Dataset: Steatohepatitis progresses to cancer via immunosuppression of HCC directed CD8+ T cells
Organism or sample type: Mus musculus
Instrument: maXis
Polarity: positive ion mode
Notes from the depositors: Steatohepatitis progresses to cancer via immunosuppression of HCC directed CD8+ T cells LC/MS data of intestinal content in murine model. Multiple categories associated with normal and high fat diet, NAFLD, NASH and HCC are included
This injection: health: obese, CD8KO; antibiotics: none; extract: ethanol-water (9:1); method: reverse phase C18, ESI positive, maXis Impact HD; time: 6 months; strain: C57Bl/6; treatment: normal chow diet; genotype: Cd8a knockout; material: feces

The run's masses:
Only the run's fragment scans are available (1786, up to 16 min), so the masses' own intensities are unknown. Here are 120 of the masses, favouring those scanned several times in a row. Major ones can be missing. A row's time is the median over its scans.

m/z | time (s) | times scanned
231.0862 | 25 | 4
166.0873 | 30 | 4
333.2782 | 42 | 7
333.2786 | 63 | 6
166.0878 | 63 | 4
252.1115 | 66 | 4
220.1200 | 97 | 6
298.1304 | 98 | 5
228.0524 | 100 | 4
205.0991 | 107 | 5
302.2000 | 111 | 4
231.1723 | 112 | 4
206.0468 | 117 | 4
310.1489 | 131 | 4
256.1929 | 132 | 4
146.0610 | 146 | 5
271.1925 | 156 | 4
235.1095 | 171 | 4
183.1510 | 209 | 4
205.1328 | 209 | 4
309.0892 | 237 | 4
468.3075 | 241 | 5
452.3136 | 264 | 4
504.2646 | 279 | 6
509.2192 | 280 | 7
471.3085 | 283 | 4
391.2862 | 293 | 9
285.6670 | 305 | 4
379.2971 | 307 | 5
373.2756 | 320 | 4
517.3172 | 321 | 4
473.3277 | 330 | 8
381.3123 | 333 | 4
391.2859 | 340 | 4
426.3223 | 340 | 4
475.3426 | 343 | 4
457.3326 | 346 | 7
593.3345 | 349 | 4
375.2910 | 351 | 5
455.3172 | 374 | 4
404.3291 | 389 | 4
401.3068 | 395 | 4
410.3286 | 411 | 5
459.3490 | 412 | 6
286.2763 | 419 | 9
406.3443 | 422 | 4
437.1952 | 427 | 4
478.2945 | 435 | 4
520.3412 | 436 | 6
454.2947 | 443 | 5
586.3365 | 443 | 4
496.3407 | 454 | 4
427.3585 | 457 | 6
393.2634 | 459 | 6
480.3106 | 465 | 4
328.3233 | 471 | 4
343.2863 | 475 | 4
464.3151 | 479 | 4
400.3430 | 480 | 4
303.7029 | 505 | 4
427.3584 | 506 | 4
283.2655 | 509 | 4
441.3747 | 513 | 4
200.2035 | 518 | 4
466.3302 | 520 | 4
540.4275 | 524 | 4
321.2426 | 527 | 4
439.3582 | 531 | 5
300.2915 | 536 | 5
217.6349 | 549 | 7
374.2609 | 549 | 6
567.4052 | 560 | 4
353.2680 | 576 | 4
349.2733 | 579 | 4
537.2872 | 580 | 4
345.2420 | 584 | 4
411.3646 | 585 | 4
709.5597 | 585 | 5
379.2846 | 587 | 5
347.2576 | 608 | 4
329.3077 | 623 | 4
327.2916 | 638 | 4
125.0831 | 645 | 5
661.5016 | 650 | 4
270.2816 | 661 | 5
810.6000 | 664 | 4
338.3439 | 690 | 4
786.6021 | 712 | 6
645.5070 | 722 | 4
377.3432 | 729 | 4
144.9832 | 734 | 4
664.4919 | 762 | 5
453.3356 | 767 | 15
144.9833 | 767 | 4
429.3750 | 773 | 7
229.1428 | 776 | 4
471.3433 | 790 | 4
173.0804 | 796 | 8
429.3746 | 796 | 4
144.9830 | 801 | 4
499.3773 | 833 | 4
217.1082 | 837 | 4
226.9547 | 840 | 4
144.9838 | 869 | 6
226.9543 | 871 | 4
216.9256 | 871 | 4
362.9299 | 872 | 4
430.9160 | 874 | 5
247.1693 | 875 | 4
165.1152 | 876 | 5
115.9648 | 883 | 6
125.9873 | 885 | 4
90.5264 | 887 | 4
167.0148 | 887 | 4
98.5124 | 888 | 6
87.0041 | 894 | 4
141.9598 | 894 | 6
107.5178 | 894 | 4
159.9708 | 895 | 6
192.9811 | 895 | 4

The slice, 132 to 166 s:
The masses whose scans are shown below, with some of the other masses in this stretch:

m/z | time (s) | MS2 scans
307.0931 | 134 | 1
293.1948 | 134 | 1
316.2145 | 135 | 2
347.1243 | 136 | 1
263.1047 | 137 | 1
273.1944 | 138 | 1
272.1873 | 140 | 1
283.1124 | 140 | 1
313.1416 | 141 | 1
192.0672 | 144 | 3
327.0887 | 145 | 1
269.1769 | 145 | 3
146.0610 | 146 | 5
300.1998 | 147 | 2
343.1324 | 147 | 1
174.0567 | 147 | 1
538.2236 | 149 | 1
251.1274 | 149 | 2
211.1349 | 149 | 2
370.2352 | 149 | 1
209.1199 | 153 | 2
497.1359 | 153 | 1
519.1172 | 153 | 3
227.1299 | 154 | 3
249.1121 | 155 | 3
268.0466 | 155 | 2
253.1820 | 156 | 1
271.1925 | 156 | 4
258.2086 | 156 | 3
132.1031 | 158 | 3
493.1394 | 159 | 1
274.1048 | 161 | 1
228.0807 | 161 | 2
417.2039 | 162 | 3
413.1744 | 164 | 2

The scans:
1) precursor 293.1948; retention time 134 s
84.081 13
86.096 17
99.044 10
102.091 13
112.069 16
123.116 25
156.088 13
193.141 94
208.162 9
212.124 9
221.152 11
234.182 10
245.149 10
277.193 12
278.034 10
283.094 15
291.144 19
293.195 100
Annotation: Small ions: 86.096 C5H12N+, 84.081 C5H10N+. Often a marker: 86.096 (leucine or isoleucine immonium); isomers are possible.

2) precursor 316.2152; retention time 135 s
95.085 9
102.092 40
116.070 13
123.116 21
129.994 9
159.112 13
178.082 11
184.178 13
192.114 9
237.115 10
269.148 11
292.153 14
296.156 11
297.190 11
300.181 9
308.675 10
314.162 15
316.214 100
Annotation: Tentative composition C16H30NO5+. A better scan would help confirm this.

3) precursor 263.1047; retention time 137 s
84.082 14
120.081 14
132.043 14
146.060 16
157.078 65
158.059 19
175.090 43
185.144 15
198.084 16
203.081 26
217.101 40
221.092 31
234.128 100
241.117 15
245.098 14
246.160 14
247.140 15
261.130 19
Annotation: Losses from the precursor: C2H2O to 221.092. Small ions: 84.082 C5H10N+.

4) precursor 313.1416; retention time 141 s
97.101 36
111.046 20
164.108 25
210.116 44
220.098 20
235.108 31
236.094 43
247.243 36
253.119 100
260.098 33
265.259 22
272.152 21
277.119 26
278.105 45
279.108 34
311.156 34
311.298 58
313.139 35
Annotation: Tentative composition C14H21N2O6+. A better scan would help confirm this. (p = 0.72).
Fragment ions:
  313.139 precursor
  278.105 C14H16NO5+ loss of H2O + NH3
  277.119 C14H17N2O4+ loss of 2 H2O
  253.119 C12H17N2O4+ loss of C2H4O2
  236.094 C12H14NO4+ loss of C2H7NO2
  235.108 C12H15N2O3+ loss of C2H6O3
  220.098 C12H14NO3+ loss of C2H7NO3
  164.108 C10H14NO+ loss of C4H7NO5
  97.101 C7H13+

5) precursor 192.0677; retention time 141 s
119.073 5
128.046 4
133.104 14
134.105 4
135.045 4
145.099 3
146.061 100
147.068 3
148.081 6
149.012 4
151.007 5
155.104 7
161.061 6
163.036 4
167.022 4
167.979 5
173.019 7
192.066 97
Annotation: Likely formula C10H9NO3 ([M+H]+, ion C10H10NO3+). A better scan would help confirm this. (p = 0.91).
Fragment ions:
  192.066 precursor
  146.061 C9H8NO+ loss of CH2O2
  135.045 C8H7O2+ loss of C2H3NO
Possible structures for C10H9NO3 [M+H]+ (probability):
  (2-oxo-2,3-dihydro-1H-indol-3-yl)acetic acid, O=C(O)CC1C(O)=Nc2ccccc21 (20%)
  3-oxo-2,4-dihydro-1H-quinoline-2-carboxylic acid, O=C(O)C1Nc2ccccc2CC1=O (6%)
  2-oxo-1,2,3,4-tetrahydroquinoline-4-carboxylic acid, O=C(O)C1CC(O)=Nc2ccccc21 (3%)
  5-hydroxyindole-3-acetic acid, O=C(O)Cc1c[nH]c2ccc(O)cc12 (3%)
  none of these (68%)

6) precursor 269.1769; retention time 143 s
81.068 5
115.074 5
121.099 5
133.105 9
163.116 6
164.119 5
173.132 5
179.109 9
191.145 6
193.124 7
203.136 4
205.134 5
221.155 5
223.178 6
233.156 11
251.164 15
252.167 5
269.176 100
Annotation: Tentative composition C15H25O4+.

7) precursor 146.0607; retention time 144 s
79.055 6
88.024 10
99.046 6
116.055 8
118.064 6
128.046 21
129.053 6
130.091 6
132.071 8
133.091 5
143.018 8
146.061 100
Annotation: Tentative composition C9H8NO+.

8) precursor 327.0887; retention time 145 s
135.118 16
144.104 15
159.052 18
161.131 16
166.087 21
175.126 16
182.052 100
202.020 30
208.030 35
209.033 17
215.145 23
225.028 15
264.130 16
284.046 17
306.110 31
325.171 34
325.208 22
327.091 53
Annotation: Small ions: 135.118 C10H15+.

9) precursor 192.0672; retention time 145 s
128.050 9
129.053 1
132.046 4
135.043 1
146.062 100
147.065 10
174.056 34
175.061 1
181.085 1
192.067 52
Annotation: Ion formula C10H10NO3+; adduct and structure open. A better scan would help confirm this.

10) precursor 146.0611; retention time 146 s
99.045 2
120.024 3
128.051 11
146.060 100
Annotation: Ion formula C9H8NO+; adduct and structure open. A better scan would help confirm this.

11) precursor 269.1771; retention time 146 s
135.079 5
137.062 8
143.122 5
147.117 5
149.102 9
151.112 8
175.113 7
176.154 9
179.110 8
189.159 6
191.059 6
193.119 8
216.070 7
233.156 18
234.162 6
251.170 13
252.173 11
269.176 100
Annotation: Ion formula C15H25O4+; adduct and structure open. A better scan would help confirm this.

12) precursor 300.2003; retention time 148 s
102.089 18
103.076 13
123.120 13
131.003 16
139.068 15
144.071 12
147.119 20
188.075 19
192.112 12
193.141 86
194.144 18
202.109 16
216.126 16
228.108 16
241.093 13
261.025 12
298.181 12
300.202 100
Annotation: No confident match or formula.

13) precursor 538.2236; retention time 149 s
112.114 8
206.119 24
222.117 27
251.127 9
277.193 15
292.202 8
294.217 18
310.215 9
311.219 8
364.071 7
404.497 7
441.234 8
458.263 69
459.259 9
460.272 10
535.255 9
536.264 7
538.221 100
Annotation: Tentative composition C25H36N3O8S+. A better scan would help confirm this. (p = 0.68).
Fragment ions:
  538.221 precursor
  458.263 C25H36N3O5+ loss of SO3
  294.217 C16H28N3O2+
  251.127 C14H19O4+
  222.117 C9H20NO3S+

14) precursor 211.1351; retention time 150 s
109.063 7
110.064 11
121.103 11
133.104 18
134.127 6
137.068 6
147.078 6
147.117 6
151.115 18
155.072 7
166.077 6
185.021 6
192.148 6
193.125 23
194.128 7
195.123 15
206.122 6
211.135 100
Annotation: Tentative composition C12H19O3+. A better scan would help confirm this.

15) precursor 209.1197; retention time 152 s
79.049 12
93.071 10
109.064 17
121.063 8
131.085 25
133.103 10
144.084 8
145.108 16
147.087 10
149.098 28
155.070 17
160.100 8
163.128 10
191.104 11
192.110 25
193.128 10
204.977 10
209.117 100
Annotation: Tentative composition C12H17O3+. A better scan would help confirm this.

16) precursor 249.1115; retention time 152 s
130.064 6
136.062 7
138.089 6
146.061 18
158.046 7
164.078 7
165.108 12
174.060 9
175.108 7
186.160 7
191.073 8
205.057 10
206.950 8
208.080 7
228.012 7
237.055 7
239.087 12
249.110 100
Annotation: Tentative composition C12H18NaO4+. This ion alone may not settle the call.

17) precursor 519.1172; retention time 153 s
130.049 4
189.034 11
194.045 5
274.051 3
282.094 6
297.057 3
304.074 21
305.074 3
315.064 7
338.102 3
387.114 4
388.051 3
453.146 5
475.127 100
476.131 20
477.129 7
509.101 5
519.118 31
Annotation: Likely formula C20H24N4O9S ([M+Na]+, ion C20H24N4NaO9S+). (p = 0.75). Likely class: Carboxylic acids and derivatives. This ion alone may not settle the call.
Fragment ions:
  519.118 precursor
  475.127 C19H24N4NaO7S+ loss of CO2
  194.045 C9H8NO4+

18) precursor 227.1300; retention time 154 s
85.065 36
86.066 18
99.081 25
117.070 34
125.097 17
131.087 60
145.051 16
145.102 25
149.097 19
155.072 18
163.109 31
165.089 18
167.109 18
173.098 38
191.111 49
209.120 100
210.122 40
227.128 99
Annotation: Ion formula C12H19O4+; adduct and structure open. A better scan would help confirm this.

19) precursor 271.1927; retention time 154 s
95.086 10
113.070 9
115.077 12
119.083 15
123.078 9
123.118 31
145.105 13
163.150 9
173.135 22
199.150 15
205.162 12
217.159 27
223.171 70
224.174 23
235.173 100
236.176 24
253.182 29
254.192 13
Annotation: Tentative composition C15H27O4+. A better scan would help confirm this.

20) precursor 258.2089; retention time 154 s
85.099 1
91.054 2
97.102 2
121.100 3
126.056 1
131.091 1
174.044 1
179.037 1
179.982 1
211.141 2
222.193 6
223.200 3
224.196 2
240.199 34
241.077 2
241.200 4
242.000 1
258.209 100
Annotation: Ion formula C14H28NO3+; adduct and structure open. A better scan would help confirm this.

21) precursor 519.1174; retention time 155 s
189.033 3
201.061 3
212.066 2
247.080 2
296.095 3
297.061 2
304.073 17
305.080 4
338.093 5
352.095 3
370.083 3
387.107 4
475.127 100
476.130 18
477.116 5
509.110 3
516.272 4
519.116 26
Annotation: Likely formula C20H24N4O9S ([M+Na]+, ion C20H24N4NaO9S+). This ion alone may not settle the call. (p = 0.71).
Fragment ions:
  519.116 precursor
  475.127 C19H24N4NaO7S+ loss of CO2

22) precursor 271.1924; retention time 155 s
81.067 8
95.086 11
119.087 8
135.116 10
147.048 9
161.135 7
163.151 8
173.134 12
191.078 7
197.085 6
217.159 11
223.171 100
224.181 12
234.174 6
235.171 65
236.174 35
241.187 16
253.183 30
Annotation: Tentative composition C15H27O4+. (p = 0.57).
Fragment ions:
  235.171 C15H23O2+ loss of 2 H2O
  223.171 C14H23O2+ loss of CH4O2
  217.159 C15H21O+ loss of 3 H2O
  173.134 C13H17+
  135.116 C10H15+ loss of C5H12O4
  119.087 C9H11+
  95.086 C7H11+ loss of C8H16O4

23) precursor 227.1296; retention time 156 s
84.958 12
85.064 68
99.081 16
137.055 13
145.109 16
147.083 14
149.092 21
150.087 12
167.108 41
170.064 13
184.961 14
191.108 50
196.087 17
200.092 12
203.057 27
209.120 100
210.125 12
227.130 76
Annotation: Ion formula C12H19O4+; adduct and structure open. A better scan would help confirm this.

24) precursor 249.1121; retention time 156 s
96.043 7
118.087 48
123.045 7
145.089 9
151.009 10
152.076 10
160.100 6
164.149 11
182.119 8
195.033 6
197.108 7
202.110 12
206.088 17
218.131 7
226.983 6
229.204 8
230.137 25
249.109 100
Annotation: Tentative composition C12H18NaO4+. This ion alone may not settle the call.

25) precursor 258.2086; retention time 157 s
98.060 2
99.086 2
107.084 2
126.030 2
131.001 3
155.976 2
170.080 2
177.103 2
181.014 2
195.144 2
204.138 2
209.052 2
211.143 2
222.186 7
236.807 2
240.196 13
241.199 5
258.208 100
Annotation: Ion formula C14H28NO3+; adduct and structure open. A better scan would help confirm this.

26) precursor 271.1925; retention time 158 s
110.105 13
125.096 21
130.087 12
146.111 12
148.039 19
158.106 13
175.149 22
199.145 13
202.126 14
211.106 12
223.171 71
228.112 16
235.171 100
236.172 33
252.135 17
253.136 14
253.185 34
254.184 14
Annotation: Tentative composition C15H27O4+. A better scan would help confirm this.

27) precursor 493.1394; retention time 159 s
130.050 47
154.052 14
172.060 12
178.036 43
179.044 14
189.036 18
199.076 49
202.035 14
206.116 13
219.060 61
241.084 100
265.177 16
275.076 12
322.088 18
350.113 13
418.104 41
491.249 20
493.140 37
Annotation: Tentative composition C19H30N2O9PS+. The call may need more than this one scan. (p = 0.65).
Fragment ions:
  493.140 precursor
  350.113 C17H21NO5P+
  322.088 C12H21NO5PS+ loss of C7H9NO4
  206.116 C12H16NO2+
  202.035 C7H8NO6+
  179.044 C8H7N2O3+
  178.036 C5H8NO6+
  172.060 C7H10NO4+
  154.052 C4H12NO3S+
  130.050 C5H8NO3+
Possible structures for C19H29N2O9PS [M+H]+ (probability):
  CC(C)(COP(=O)(O)O)C(O)C(=O)NCCC(=O)NCCSC(=O)Cc1ccc(O)cc1 (in silico) (13%)
  none of these (87%)

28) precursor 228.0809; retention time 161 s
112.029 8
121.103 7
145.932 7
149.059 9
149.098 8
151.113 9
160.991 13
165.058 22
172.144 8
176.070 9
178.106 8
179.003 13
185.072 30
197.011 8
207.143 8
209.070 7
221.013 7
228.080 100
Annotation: Small ions: 121.103 C9H13+.

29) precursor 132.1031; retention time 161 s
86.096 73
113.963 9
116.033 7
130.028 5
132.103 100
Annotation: Likely formula C6H13NO2 ([M+H]+, ion C6H14NO2+). (p = 0.71).
Fragment ions:
  132.103 precursor
  86.096 C5H12N+ loss of CH2O2

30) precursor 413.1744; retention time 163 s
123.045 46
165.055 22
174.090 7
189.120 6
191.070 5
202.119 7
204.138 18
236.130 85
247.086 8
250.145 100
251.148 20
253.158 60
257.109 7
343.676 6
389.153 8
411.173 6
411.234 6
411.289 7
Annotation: Ranked ion formulas (unconfirmed): C22H26ClN4O2+ 0.10.

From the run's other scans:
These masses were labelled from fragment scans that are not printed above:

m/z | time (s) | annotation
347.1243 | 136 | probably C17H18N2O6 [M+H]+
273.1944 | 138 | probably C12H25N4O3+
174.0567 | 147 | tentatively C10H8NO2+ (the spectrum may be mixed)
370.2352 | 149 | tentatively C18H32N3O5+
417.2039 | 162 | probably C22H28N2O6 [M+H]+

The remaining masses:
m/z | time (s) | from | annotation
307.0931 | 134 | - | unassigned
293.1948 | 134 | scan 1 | unassigned
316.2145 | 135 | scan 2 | tentatively C16H30NO5+
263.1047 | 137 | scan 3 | unassigned
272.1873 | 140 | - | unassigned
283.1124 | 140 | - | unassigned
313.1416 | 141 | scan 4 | tentatively C14H21N2O6+
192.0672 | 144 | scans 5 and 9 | probably C10H9NO3 [M+H]+
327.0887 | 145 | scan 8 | unassigned
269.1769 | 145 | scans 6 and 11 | tentatively C15H25O4+
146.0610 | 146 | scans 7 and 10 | tentatively C9H8NO+
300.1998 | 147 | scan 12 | unassigned
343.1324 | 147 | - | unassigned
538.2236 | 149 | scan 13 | tentatively C25H36N3O8S+
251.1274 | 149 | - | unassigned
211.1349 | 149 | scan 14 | tentatively C12H19O3+
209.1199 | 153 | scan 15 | tentatively C12H17O3+
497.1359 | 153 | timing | probably [M+H]+ of the molecule that gives 519.1172 (C20H24N4O9S)
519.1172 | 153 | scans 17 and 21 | probably C20H24N4O9S [M+Na]+
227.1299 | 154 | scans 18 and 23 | probably C12H19O4+
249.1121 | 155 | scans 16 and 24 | tentatively C12H18NaO4+
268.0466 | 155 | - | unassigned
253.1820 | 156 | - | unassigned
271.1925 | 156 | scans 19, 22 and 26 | tentatively C15H27O4+
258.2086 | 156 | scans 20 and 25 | probably C14H28NO3+
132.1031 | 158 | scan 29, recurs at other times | probably C6H13NO2 [M+H]+ (perhaps background, or a peak's tail)
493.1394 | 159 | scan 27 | tentatively C19H30N2O9PS+
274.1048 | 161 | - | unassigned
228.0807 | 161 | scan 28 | unassigned
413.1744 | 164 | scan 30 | unassigned

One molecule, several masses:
- At 153 s, 2 masses probably come from one molecule, C20H24N4O9S: 519.1172 [M+Na]+ and 497.1359 [M+H]+.